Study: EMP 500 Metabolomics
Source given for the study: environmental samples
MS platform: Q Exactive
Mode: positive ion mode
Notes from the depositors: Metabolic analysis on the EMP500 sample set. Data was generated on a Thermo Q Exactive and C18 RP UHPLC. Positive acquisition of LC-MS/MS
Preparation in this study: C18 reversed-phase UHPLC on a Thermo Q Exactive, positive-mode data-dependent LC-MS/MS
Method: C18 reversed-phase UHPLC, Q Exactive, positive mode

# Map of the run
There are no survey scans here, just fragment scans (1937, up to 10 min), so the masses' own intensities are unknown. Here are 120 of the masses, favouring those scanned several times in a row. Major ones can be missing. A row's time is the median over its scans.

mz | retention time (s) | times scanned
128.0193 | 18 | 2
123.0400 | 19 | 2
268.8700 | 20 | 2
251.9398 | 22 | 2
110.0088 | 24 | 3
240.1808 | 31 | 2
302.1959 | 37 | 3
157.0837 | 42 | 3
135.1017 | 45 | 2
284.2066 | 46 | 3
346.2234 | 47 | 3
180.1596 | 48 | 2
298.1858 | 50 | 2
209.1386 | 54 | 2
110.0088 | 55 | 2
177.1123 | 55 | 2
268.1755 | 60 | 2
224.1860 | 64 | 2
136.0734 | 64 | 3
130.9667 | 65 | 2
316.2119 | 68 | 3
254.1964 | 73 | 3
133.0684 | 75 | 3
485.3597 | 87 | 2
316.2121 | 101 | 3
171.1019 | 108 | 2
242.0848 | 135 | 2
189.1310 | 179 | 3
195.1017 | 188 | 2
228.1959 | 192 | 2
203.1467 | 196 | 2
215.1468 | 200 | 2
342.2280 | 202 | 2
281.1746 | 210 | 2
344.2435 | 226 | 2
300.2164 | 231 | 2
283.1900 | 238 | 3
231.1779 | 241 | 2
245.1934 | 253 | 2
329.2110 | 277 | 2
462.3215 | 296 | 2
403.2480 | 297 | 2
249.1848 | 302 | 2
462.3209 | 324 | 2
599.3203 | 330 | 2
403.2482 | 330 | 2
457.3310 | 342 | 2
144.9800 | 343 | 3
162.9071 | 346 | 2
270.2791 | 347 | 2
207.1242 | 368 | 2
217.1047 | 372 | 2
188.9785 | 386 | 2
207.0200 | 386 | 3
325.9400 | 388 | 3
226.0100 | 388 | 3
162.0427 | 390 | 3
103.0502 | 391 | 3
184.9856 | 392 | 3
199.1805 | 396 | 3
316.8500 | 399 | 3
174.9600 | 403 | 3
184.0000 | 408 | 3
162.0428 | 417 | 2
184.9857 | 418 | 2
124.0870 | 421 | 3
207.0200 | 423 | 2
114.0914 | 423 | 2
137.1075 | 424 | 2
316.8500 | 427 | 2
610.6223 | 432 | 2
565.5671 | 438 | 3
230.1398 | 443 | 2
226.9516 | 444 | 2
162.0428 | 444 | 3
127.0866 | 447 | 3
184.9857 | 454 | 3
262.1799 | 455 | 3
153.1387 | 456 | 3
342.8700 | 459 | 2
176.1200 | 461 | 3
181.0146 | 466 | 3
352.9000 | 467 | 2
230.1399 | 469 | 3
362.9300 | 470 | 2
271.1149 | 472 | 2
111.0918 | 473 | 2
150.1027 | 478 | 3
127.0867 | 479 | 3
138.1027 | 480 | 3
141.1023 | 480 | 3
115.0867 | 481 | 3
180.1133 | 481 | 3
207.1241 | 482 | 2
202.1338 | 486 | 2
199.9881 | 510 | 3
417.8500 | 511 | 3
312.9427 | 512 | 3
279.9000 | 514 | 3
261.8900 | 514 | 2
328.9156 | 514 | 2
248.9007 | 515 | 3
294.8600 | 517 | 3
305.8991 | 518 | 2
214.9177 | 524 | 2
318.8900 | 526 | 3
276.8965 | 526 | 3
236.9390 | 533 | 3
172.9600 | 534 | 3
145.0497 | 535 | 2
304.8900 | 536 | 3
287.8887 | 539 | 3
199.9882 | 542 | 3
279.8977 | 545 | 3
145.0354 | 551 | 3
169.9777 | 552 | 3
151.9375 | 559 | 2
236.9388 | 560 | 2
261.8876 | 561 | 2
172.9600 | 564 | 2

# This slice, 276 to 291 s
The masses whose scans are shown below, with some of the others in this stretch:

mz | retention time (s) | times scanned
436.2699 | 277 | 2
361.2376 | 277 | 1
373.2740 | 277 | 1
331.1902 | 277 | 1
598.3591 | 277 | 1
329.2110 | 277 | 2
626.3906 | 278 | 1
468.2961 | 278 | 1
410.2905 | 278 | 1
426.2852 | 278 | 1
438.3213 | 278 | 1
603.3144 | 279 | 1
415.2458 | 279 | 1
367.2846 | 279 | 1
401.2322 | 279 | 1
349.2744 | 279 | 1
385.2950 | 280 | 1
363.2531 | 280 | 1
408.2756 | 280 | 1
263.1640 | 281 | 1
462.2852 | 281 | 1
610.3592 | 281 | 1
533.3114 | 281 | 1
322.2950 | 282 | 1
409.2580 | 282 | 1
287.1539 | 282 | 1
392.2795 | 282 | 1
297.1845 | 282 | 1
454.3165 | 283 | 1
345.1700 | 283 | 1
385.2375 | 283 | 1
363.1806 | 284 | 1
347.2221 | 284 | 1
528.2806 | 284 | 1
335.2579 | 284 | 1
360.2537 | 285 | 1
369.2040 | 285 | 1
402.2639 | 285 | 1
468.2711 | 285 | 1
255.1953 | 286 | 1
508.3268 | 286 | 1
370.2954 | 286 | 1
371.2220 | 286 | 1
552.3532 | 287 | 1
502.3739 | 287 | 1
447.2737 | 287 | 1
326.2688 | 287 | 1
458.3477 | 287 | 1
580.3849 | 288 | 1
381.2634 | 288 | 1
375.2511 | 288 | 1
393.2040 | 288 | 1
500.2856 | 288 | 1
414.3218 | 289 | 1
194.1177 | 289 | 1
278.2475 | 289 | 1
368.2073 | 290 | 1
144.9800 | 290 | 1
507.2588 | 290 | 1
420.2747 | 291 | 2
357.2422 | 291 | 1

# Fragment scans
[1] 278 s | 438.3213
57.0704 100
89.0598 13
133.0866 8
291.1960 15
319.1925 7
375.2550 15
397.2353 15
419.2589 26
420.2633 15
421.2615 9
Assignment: Best ion formula, uncertain: C25H44NO5+. (p = 0.70).
Peak formulas, by exact mass: 57.0704: C4H9+; 291.1960: C18H27O3+ loss of C7H17NO2; 375.2550: C23H35O4+

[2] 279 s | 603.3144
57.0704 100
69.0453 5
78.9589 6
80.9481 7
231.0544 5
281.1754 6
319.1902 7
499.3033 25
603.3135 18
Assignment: Ion C31H48NaO10+, likely [M+Na]+ of C31H48O10; structure open. (p = 0.78).
Peak formulas, by exact mass: 57.0704: C4H9+; 281.1754: C16H25O4+; 603.3135: precursor

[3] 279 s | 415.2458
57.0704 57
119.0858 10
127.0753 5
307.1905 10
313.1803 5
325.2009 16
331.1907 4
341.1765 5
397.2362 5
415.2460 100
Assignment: Ion C23H36NaO5+, likely [M+Na]+ of C23H36O5; structure open. Another ion of the same compound would help confirm this. (p = 0.89).
Peak formulas, by exact mass: 57.0704: C4H9+; 119.0858: C9H11+; 127.0753: C7H11O2+; 307.1905: C18H27O4+ loss of C5H9NaO; 313.1803: C20H25O3+; 325.2009: C18H29O5+ loss of C5H7Na; 331.1907: C20H27O4+; 397.2362: C23H34NaO4+ loss of H2O; 415.2460: precursor

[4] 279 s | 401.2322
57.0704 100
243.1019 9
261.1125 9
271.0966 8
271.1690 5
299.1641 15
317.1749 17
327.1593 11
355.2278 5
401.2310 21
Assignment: Ion formula C24H33O5+; adduct and structure open. (p = 1.00).
Peak formulas, by exact mass: 57.0704: C4H9+; 243.1019: C15H15O3+ loss of C9H18O2; 261.1125: C15H17O4+ loss of C9H16O; 271.0966: C16H15O4+ loss of C8H18O; 271.1690: C18H23O2+ loss of C6H10O3; 299.1641: C19H23O3+ loss of C5H10O2; 317.1749: C19H25O4+ loss of C5H8O; 327.1593: C20H23O4+ loss of C4H10O; 355.2278: C23H31O3+ loss of CH2O2; 401.2310: precursor

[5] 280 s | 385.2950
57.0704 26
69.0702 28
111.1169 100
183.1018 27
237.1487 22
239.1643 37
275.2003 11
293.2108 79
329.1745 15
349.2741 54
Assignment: Ion C22H41O5+, likely [M+H]+ of C22H40O5; structure open. (p = 0.82).
Peak formulas, by exact mass: 57.0704: C4H9+; 69.0702: C5H9+; 111.1169: C8H15+; 183.1018: C10H15O3+; 239.1643: C14H23O3+ loss of C8H18O2; 349.2741: C22H37O3+ loss of 2 H2O

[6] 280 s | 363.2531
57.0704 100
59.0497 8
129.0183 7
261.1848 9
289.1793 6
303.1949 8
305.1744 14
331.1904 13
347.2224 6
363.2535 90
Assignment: Ion formula C22H35O4+; adduct and structure open. A better scan would help confirm this. (p = 0.96).
Peak formulas, by exact mass: 57.0704: C4H9+; 59.0497: C3H7O+; 129.0183: C5H5O4+; 261.1848: C17H25O2+ loss of C5H10O2; 289.1793: C18H25O3+ loss of C4H10O; 303.1949: C19H27O3+ loss of C3H8O; 305.1744: C18H25O4+ loss of C4H10; 347.2224: C21H31O4+ loss of CH4; 363.2535: precursor

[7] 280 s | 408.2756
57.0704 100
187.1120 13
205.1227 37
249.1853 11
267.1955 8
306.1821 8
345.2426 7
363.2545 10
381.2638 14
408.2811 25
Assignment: Best ion formula, uncertain: C23H38NO5+. (p = 0.81).
Peak formulas, by exact mass: 57.0704: C4H9+; 187.1120: C13H15O+; 205.1227: C13H17O2+; 249.1853: C16H25O2+ loss of C7H13NO3; 267.1955: C16H27O3+ loss of C7H11NO2; 345.2426: C22H33O3+ loss of CH5NO2; 363.2545: C22H35O4+ loss of CH3NO; 381.2638: C22H37O5+ loss of HCN

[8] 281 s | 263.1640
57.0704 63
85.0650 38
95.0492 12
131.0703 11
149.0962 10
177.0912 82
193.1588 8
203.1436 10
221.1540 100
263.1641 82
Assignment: Ion formula C16H23O3+; adduct and structure open. (p = 0.99).
Peak formulas, by exact mass: 57.0704: C4H9+; 85.0650: C5H9O+ loss of C11H14O2; 95.0492: C6H7O+ loss of C10H16O2; 131.0703: C6H11O3+ loss of C10H12; 149.0962: C10H13O+ loss of C6H10O2; 177.0912: C11H13O2+ loss of C5H10O; 193.1588: C13H21O+ loss of C3H2O2; 203.1436: C14H19O+ loss of C2H4O2; 221.1540: C14H21O2+ loss of C2H2O; 263.1641: precursor

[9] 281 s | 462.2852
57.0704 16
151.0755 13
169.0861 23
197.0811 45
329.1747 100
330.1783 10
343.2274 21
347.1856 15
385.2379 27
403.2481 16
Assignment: Ion C26H40NO6+, likely [M+NH4]+ of C26H36O6; structure open. (p = 0.82).
Peak formulas, by exact mass: 57.0704: C4H9+; 151.0755: C9H11O2+; 169.0861: C9H13O3+; 197.0811: C10H13O4+; 329.1747: C20H25O4+ loss of C6H15NO2; 343.2274: C22H31O3+ loss of C4H9NO3; 347.1856: C20H27O5+ loss of C6H13NO; 385.2379: C24H33O4+ loss of C2H7NO2; 403.2481: C24H35O5+ loss of C2H5NO

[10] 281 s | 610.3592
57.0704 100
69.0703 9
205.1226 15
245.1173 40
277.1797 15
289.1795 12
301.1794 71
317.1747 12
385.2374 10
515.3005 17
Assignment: Ion C32H52NO10+, likely [M+NH4]+ of C32H48O10; structure open. (p = 0.94).
Peak formulas, by exact mass: 57.0704: C4H9+; 69.0703: C5H9+; 205.1226: C13H17O2+; 245.1173: C15H17O3+; 277.1797: C17H25O3+; 289.1795: C18H25O3+; 301.1794: C19H25O3+; 317.1747: C19H25O4+; 385.2374: C24H33O4+; 515.3005: C30H43O7+

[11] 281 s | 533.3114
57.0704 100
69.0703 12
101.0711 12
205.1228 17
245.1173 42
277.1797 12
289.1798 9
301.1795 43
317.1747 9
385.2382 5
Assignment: Ion C30H45O8+, likely [M+H]+ of C30H44O8; structure open. (p = 0.81). Likely class: Prenol lipids.
Peak formulas, by exact mass: 57.0704: C4H9+; 69.0703: C5H9+; 205.1228: C13H17O2+; 245.1173: C15H17O3+; 277.1797: C17H25O3+; 289.1798: C18H25O3+; 301.1795: C19H25O3+; 317.1747: C19H25O4+; 385.2382: C24H33O4+ loss of C6H12O4

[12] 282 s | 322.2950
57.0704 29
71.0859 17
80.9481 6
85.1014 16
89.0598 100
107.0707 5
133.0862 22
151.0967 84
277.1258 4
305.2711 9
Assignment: [M+NH4]+ of C17H36O4; probably 2-[2-(2-undecoxyethoxy)ethoxy]ethanol, CCCCCCCCCCCOCCOCCOCCO or a near isomer. (p = 0.72). Likely class: Organooxygen compounds.
Peak formulas, by exact mass: 57.0704: C4H9+; 71.0859: C5H11+; 85.1014: C6H13+; 107.0707: C4H11O3+; 151.0967: C6H15O4+ loss of C11H25N

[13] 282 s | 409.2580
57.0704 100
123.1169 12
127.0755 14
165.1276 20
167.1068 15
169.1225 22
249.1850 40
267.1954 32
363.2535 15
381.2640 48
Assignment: Ion formula C23H37O6+; adduct and structure open. (p = 0.97).
Peak formulas, by exact mass: 57.0704: C4H9+; 123.1169: C9H15+; 127.0755: C7H11O2+; 165.1276: C11H17O+; 167.1068: C10H15O2+; 169.1225: C10H17O2+; 249.1850: C16H25O2+ loss of C7H12O4; 267.1954: C16H27O3+ loss of C7H10O3; 363.2535: C22H35O4+ loss of CH2O2; 381.2640: C22H37O5+ loss of CO

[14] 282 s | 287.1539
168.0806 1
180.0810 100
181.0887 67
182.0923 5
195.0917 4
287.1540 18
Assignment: Ion C20H19N2+, likely [M+H]+ of C20H18N2; structure open. (p = 0.72).
Peak formulas, by exact mass: 180.0810: C13H10N+ loss of C7H9N; 181.0887: C13H11N+•; 195.0917: C13H11N2+ loss of C7H8; 287.1540: precursor

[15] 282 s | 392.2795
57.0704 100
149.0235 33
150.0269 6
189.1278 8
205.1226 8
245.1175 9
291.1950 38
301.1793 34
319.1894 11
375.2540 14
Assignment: Ion C23H38NO4+, likely [M+NH4]+ of C23H34O4; structure open. (p = 0.90).
Peak formulas, by exact mass: 57.0704: C4H9+; 149.0235: C8H5O3+; 189.1278: C13H17O+; 205.1226: C13H17O2+ loss of C10H21NO2; 291.1950: C18H27O3+ loss of C5H11NO; 319.1894: C19H27O4+ loss of C4H11N; 375.2540: C23H35O4+ loss of NH3

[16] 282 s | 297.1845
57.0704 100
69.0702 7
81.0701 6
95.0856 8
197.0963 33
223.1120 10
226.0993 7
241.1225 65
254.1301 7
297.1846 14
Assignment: Best ion formula, uncertain: C20H25O2+. (p = 0.72).
Peak formulas, by exact mass: 57.0704: C4H9+; 69.0702: C5H9+; 81.0701: C6H9+; 95.0856: C7H11+; 197.0963: C14H13O+ loss of C6H12O; 223.1120: C16H15O+ loss of C4H10O; 241.1225: C16H17O2+ loss of C4H8; 297.1846: precursor

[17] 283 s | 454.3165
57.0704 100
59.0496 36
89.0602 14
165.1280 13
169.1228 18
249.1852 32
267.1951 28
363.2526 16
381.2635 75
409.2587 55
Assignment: Ion C25H44NO6+, likely [M+NH4]+ of C25H40O6; structure open. (p = 0.83).
Peak formulas, by exact mass: 57.0704: C4H9+; 59.0496: C3H7O+; 165.1280: C11H17O+; 169.1228: C10H17O2+; 249.1852: C16H25O2+; 267.1951: C16H27O3+ loss of C9H17NO3; 363.2526: C22H35O4+ loss of C3H9NO2; 381.2635: C22H37O5+ loss of C3H7NO; 409.2587: C23H37O6+ loss of C2H7N

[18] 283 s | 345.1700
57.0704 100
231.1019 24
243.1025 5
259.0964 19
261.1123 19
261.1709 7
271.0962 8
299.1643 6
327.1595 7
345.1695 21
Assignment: Ion formula C20H25O5+; adduct and structure open. (p = 1.00).
Peak formulas, by exact mass: 57.0704: C4H9+; 231.1019: C14H15O3+ loss of C6H10O2; 243.1025: C15H15O3+ loss of C5H10O2; 259.0964: C15H15O4+ loss of C5H10O; 261.1123: C15H17O4+ loss of C5H8O; 271.0962: C16H15O4+ loss of C4H10O; 299.1643: C19H23O3+ loss of CH2O2; 327.1595: C20H23O4+ loss of H2O; 345.1695: precursor

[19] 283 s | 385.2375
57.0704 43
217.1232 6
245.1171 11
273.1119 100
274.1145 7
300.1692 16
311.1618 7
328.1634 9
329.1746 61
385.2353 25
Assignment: Best ion formula, uncertain: C22H34NaO4+. (p = 0.59).
Peak formulas, by exact mass: 57.0704: C4H9+; 217.1232: C14H17O2+ loss of C8H17NaO2; 245.1171: C15H17O3+; 300.1692: C17H25NaO3+•; 311.1618: C18H24NaO3+ loss of C4H10O; 329.1746: C18H26NaO4+ loss of C4H8; 385.2353: precursor

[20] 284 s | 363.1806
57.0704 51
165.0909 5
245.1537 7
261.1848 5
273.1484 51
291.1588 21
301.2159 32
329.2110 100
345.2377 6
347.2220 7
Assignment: Ion formula C20H27O6+; adduct and structure open. Much of the strong signal is not assigned to this ion.

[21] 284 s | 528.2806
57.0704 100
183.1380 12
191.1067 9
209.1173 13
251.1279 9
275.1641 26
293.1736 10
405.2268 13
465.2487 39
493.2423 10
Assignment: Ion C26H42NO10+, likely [M+NH4]+ of C26H38O10; structure open. (p = 0.95). Likely class: Carboxylic acids and derivatives.
Peak formulas, by exact mass: 57.0704: C4H9+; 183.1380: C11H19O2+; 191.1067: C12H15O2+; 209.1173: C12H17O3+; 251.1279: C14H19O4+; 275.1641: C17H23O3+; 293.1736: C17H25O4+; 405.2268: C23H33O6+ loss of C3H9NO4; 465.2487: C25H37O8+ loss of CH5NO2; 493.2423: C26H37O9+ loss of H2O + NH3

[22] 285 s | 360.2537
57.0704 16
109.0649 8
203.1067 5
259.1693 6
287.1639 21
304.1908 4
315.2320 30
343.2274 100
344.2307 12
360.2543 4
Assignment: Ion formula C22H34NO3+; adduct and structure open. (p = 1.00).
Peak formulas, by exact mass: 57.0704: C4H9+; 109.0649: C7H9O+; 203.1067: C13H15O2+ loss of C9H19NO; 259.1693: C17H23O2+ loss of C5H11NO; 287.1639: C18H23O3+ loss of C4H11N; 315.2320: C21H31O2+ loss of CH3NO; 343.2274: C22H31O3+ loss of NH3; 360.2543: precursor

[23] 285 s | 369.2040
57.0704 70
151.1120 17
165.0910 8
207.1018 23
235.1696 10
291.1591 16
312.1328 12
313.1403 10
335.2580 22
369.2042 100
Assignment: Ion C21H30NaO4+, likely [M+Na]+ of C21H30O4; structure open. (p = 0.91).
Peak formulas, by exact mass: 57.0704: C4H9+; 151.1120: C10H15O+; 165.0910: C10H13O2+; 207.1018: C12H15O3+ loss of C9H15NaO; 235.1696: C15H23O2+ loss of C6H7NaO2; 291.1591: C17H23O4+ loss of C4H7Na; 312.1328: C17H21NaO4+•; 313.1403: C17H22NaO4+ loss of C4H8; 369.2042: precursor

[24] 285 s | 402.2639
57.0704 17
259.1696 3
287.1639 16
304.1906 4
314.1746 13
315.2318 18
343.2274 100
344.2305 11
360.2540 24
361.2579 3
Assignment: Best ion formula, uncertain: C24H36NO4+. (p = 0.80).
Peak formulas, by exact mass: 57.0704: C4H9+; 287.1639: C18H23O3+ loss of C6H13NO; 304.1906: C18H26NO3+ loss of C6H10O; 314.1746: C19H24NO3+ loss of C5H12O; 315.2318: C21H31O2+ loss of C3H5NO2; 343.2274: C22H31O3+ loss of C2H5NO; 360.2540: C22H34NO3+ loss of C2H2O

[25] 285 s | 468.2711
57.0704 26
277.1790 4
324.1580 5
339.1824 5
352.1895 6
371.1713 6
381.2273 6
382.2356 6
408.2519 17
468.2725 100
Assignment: Mass differences fit C2H4O2 to 408.2519. Low-mass fragments fit 57.0704 C4H9+. Ranked ion formulas (unconfirmed): C23H38N3O7+ 0.16; C21H43NO8P+ 0.13. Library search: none.

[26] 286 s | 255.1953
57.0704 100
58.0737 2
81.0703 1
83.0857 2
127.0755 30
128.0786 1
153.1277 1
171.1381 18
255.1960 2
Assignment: Ion formula C15H27O3+; adduct and structure open. (p = 0.99).
Peak formulas, by exact mass: 57.0704: C4H9+ loss of C11H18O3; 127.0755: C7H11O2+ loss of C8H16O; 171.1381: C10H19O2+ loss of C5H8O; 255.1960: precursor

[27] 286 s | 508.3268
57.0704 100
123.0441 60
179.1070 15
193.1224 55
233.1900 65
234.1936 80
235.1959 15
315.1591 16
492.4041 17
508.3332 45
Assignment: Low-mass fragments fit 57.0704 C4H9+. No confident formula. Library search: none.

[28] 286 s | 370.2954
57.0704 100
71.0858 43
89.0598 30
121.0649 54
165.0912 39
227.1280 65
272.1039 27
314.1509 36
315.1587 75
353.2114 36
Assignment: Ion C21H40NO4+, likely [M+NH4]+ of C21H36O4; structure open. A better scan would help confirm this. (p = 0.85).
Peak formulas, by exact mass: 57.0704: C4H9+; 71.0858: C5H11+; 121.0649: C8H9O+; 165.0912: C10H13O2+; 227.1280: C12H19O4+ loss of C9H21N

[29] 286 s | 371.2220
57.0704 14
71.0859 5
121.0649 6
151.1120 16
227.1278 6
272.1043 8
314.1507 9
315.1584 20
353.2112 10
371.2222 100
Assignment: Ion formula C23H31O4+; adduct and structure open. (p = 0.99).
Peak formulas, by exact mass: 57.0704: C4H9+; 71.0859: C5H11+; 121.0649: C8H9O+; 151.1120: C10H15O+; 227.1278: C12H19O4+ loss of C11H12; 272.1043: C16H16O4+•; 314.1507: C19H22O4+•; 315.1584: C19H23O4+ loss of C4H8; 353.2112: C23H29O3+ loss of H2O; 371.2222: precursor

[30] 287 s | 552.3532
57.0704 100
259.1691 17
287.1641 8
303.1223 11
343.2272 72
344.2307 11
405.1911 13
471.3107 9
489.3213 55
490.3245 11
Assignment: Best ion formula, uncertain: C30H50NO8+. A better scan would help confirm this. (p = 0.76).
Peak formulas, by exact mass: 57.0704: C4H9+; 259.1691: C17H23O2+; 287.1641: C18H23O3+; 303.1223: C17H19O5+; 343.2272: C22H31O3+; 471.3107: C29H43O5+; 489.3213: C29H45O6+ loss of CH5NO2

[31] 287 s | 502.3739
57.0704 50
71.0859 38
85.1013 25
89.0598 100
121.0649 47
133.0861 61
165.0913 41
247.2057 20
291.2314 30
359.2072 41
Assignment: Ion C27H52NO7+, likely [M+NH4]+ of C27H48O7; structure open. (p = 0.97). Likely class: Benzene and substituted derivatives.
Peak formulas, by exact mass: 57.0704: C4H9+; 71.0859: C5H11+; 85.1013: C6H13+; 121.0649: C8H9O+; 165.0913: C10H13O2+; 247.2057: C17H27O+; 359.2072: C18H31O7+ loss of C9H21N
Ranked candidates for C27H48O7 [M+NH4]+: CCCCCCC(C)(C)c1ccc(OCCOCCOCCOCCOCCOCCO)cc1: 21%; CCCCCCCCCc1ccc(OCCOCCOCCOCCOCCOCCO)cc1: 14%; something else: 65%

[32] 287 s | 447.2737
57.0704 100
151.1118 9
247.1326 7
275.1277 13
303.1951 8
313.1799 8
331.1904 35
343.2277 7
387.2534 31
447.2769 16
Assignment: Best ion formula, uncertain: C26H39O6+. (p = 0.66).
Peak formulas, by exact mass: 57.0704: C4H9+; 151.1118: C10H15O+; 247.1326: C15H19O3+; 275.1277: C16H19O4+ loss of C10H20O2; 303.1951: C19H27O3+ loss of C7H12O3; 313.1799: C20H25O3+ loss of C6H14O3; 331.1904: C20H27O4+ loss of C6H12O2; 343.2277: C22H31O3+ loss of C4H8O3; 387.2534: C24H35O4+ loss of C2H4O2; 447.2769: precursor

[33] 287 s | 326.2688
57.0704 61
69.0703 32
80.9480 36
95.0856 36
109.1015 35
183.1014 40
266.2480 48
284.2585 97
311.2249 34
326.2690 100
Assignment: Ion formula C19H36NO3+; adduct and structure open. (p = 0.99).
Peak formulas, by exact mass: 57.0704: C4H9+; 69.0703: C5H9+; 95.0856: C7H11+; 109.1015: C8H13+; 183.1014: C10H15O3+ loss of C9H21N; 266.2480: C17H32NO+ loss of C2H4O2; 284.2585: C17H34NO2+ loss of C2H2O; 326.2690: precursor

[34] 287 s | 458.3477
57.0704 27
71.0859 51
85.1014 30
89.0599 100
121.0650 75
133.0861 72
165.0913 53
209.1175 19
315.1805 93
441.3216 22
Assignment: Ion C25H48NO6+, likely [M+NH4]+ of C25H44O6; structure open. (p = 0.99).
Peak formulas, by exact mass: 57.0704: C4H9+; 71.0859: C5H11+; 85.1014: C6H13+; 121.0650: C8H9O+; 165.0913: C10H13O2+; 209.1175: C12H17O3+; 315.1805: C16H27O6+ loss of C9H21N; 441.3216: C25H45O6+ loss of NH3
Ranked candidates for C25H44O6 [M+NH4]+: CCCCCCC(C)(C)c1ccc(OCCOCCOCCOCCOCCO)cc1: 28%; CCCCCCCCCc1ccc(OCCOCCOCCOCCOCCO)cc1: 14%; something else: 58%

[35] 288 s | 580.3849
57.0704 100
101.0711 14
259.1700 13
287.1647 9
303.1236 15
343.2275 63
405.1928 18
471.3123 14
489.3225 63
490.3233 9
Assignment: Mass differences fit C3H9NO2 to 489.3225. Low-mass fragments fit 101.0711 C4H9N2O+, 57.0704 C4H9+. No confident formula. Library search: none.

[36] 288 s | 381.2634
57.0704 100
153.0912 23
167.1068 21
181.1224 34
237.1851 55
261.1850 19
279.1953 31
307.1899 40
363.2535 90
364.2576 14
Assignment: Best ion formula, uncertain: C22H37O5+. (p = 0.81).
Peak formulas, by exact mass: 57.0704: C4H9+; 153.0912: C9H13O2+; 167.1068: C10H15O2+; 181.1224: C11H17O2+; 237.1851: C15H25O2+ loss of C7H12O3; 261.1850: C17H25O2+ loss of C5H12O3; 279.1953: C17H27O3+ loss of C5H10O2; 307.1899: C18H27O4+ loss of C4H10O; 363.2535: C22H35O4+ loss of H2O

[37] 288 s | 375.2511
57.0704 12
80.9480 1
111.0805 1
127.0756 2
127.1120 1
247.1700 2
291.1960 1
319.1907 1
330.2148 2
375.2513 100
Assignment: Appears at about the same time as scan 28, and the two masses fit one molecule, C21H36O4, as [M+NH4]+ there and [M+Na]+ here. The ion is then C21H36NaO4+.
Peak formulas, by exact mass: 57.0704: C4H9+; 111.0805: C7H11O+; 127.0756: C7H11O2+; 127.1120: C8H15O+; 247.1700: C16H23O2+; 291.1960: C18H27O3+; 375.2513: precursor
Ranked candidates for C21H36O4 [M+Na]+: ethyl 5-tetradecoxyfuran-2-carboxylate, CCCCCCCCCCCCCCOc1ccc(C(=O)OCC)o1: 17%; something else: 83%

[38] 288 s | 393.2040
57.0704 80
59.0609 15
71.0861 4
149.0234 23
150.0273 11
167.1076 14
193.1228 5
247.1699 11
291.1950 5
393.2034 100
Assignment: Low-mass fragments fit 167.1076 C10H15O2+, 71.0861 C5H11+, 59.0609 C2H7N2+, 57.0704 C4H9+. No confident formula. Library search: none.

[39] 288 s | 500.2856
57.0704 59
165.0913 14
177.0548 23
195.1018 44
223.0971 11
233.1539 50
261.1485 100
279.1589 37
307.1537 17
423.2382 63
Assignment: Best ion formula, uncertain: C25H42NO9+. (p = 0.80).
Peak formulas, by exact mass: 57.0704: C4H9+; 165.0913: C10H13O2+; 177.0548: C10H9O3+; 195.1018: C11H15O3+; 223.0971: C12H15O4+; 233.1539: C15H21O2+; 261.1485: C16H21O3+; 279.1589: C16H23O4+; 307.1537: C17H23O5+ loss of C8H19NO4; 423.2382: C23H35O7+ loss of C2H7NO2

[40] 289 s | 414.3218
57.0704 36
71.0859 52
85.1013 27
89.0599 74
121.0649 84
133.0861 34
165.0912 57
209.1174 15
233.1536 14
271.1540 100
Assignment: Ion formula C23H44NO5+; adduct and structure open. (p = 1.00).
Peak formulas, by exact mass: 57.0704: C4H9+; 71.0859: C5H11+; 85.1013: C6H13+; 121.0649: C8H9O+; 165.0912: C10H13O2+; 209.1174: C12H17O3+; 271.1540: C14H23O5+ loss of C9H21N

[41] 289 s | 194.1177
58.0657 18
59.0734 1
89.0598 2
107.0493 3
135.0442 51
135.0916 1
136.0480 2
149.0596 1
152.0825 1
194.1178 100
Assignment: Ion C11H16NO2+, likely [M]+ of C11H16NO2; structure open. (p = 0.88).
Peak formulas, by exact mass: 58.0657: C3H8N+ loss of C8H8O2; 107.0493: C7H7O+ loss of C4H9NO; 135.0442: C8H7O2+ loss of C3H9N; 194.1178: precursor
Ranked candidates for C11H16NO2 [M]+: (4-carboxyphenyl)methyl-trimethylazanium, C[N+](C)(C)Cc1ccc(C(=O)O)cc1: 57%; (3-carboxyphenyl)methyl-trimethylazanium, C[N+](C)(C)Cc1cccc(C(=O)O)c1: 6%; something else: 37%

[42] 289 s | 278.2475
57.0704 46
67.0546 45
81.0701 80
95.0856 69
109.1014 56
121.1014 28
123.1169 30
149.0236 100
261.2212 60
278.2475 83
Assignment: Best ion formula, uncertain: C18H32NO+. (p = 0.88).
Peak formulas, by exact mass: 57.0704: C4H9+; 67.0546: C5H7+; 81.0701: C6H9+ loss of C12H23NO; 95.0856: C7H11+ loss of C11H21NO; 109.1014: C8H13+ loss of C10H19NO; 121.1014: C9H13+ loss of C9H19NO; 123.1169: C9H15+ loss of C9H17NO; 261.2212: C18H29O+ loss of NH3; 278.2475: precursor

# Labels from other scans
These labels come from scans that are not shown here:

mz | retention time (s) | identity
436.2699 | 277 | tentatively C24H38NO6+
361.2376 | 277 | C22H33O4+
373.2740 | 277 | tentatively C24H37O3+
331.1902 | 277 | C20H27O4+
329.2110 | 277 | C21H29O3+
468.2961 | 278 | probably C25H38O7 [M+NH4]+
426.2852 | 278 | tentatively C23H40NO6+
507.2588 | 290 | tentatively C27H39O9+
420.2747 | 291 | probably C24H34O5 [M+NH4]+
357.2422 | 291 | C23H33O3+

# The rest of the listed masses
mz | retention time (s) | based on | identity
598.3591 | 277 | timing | probably [M+NH4]+ of the molecule that gives 603.3144 (C31H48O10)
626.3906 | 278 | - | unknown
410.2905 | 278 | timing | probably [M+NH4]+ of the molecule that gives 415.2458 (C23H36O5)
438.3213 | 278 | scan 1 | tentatively C25H44NO5+
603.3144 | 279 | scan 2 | probably C31H48O10 [M+Na]+
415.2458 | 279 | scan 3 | probably C23H36O5 [M+Na]+
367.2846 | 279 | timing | probably [M+H-H2O]+ of the molecule that gives 385.2950 (C22H40O5)
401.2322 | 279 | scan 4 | C24H33O5+
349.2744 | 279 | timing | probably [M+H-2H2O]+ of the molecule that gives 385.2950 (C22H40O5)
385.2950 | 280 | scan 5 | probably C22H40O5 [M+H]+
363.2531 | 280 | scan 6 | probably C22H35O4+
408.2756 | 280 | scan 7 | tentatively C23H38NO5+
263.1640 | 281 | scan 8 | C16H23O3+
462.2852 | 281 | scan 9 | probably C26H36O6 [M+NH4]+
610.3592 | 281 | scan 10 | probably C32H48O10 [M+NH4]+
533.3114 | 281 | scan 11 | probably C30H44O8 [M+H]+
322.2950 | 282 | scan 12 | likely 2-[2-(2-undecoxyethoxy)ethoxy]ethanol or an isomer, C17H36O4 [M+NH4]+, usually a lab contaminant
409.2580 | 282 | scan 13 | C23H37O6+
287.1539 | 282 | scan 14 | probably C20H18N2 [M+H]+
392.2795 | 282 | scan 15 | probably C23H34O4 [M+NH4]+
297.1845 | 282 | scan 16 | tentatively C20H25O2+
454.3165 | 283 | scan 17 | probably C25H40O6 [M+NH4]+
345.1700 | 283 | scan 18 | C20H25O5+
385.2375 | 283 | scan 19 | tentatively C22H34NaO4+
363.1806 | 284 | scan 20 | probably C20H27O6+ (the spectrum may be mixed)
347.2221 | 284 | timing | probably [M+H]+ of the molecule that gives 369.2040 (C21H30O4)
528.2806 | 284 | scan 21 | probably C26H38O10 [M+NH4]+
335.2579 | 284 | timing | probably [M+H-H2O]+ of the molecule that gives 370.2954 (C21H36O4), in a PEG-type series, so probably a contaminant
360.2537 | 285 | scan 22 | C22H34NO3+
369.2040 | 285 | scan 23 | probably C21H30O4 [M+Na]+
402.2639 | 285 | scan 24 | tentatively C24H36NO4+
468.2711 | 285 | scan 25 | unknown
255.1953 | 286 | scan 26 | C15H27O3+
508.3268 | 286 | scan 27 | unknown
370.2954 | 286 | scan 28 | probably C21H36O4 [M+NH4]+, in a PEG-type series, so probably a contaminant
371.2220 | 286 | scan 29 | C23H31O4+
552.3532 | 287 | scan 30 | tentatively C30H50NO8+
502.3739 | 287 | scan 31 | probably C27H48O7 [M+NH4]+, in a PEG-type series, so probably a contaminant
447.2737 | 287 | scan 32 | tentatively C26H39O6+
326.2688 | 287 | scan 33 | C19H36NO3+, in a PEG-type series, so probably a contaminant
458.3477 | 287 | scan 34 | probably C25H44O6 [M+NH4]+, in a PEG-type series, so probably a contaminant
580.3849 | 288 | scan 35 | unknown
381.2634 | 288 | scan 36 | tentatively C22H37O5+
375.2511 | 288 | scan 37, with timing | probably [M+Na]+ of the molecule that gives 370.2954 (C21H36O4), in a PEG-type series, so probably a contaminant
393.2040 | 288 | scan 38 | unknown
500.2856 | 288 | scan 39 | tentatively C25H42NO9+
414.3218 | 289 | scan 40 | C23H44NO5+, in a PEG-type series, so probably a contaminant
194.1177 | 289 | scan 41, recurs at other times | probably C11H16NO2 [M]+ (perhaps background, or a peak's tail)
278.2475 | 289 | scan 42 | tentatively C18H32NO+
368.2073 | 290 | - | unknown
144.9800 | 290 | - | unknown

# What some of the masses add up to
- At 279 s, 2 masses probably come from one molecule, C31H48O10: 603.3144 [M+Na]+ and 598.3591 [M+NH4]+.
- At 279 s, 2 masses probably come from one molecule, C23H36O5: 415.2458 [M+Na]+ and 410.2905 [M+NH4]+.
- At 280 s, 3 masses probably come from one molecule, C22H40O5: 385.2950 [M+H]+, 367.2846 [M+H-H2O]+ and 349.2744 [M+H-2H2O]+.
- At 285 s, 2 masses probably come from one molecule, C21H30O4: 369.2040 [M+Na]+ and 347.2221 [M+H]+.
- At 286 s, 3 masses probably come from one molecule, C21H36O4, in a PEG-type series, so probably a contaminant: 370.2954 [M+NH4]+, 375.2511 [M+Na]+ and 335.2579 [M+H-H2O]+.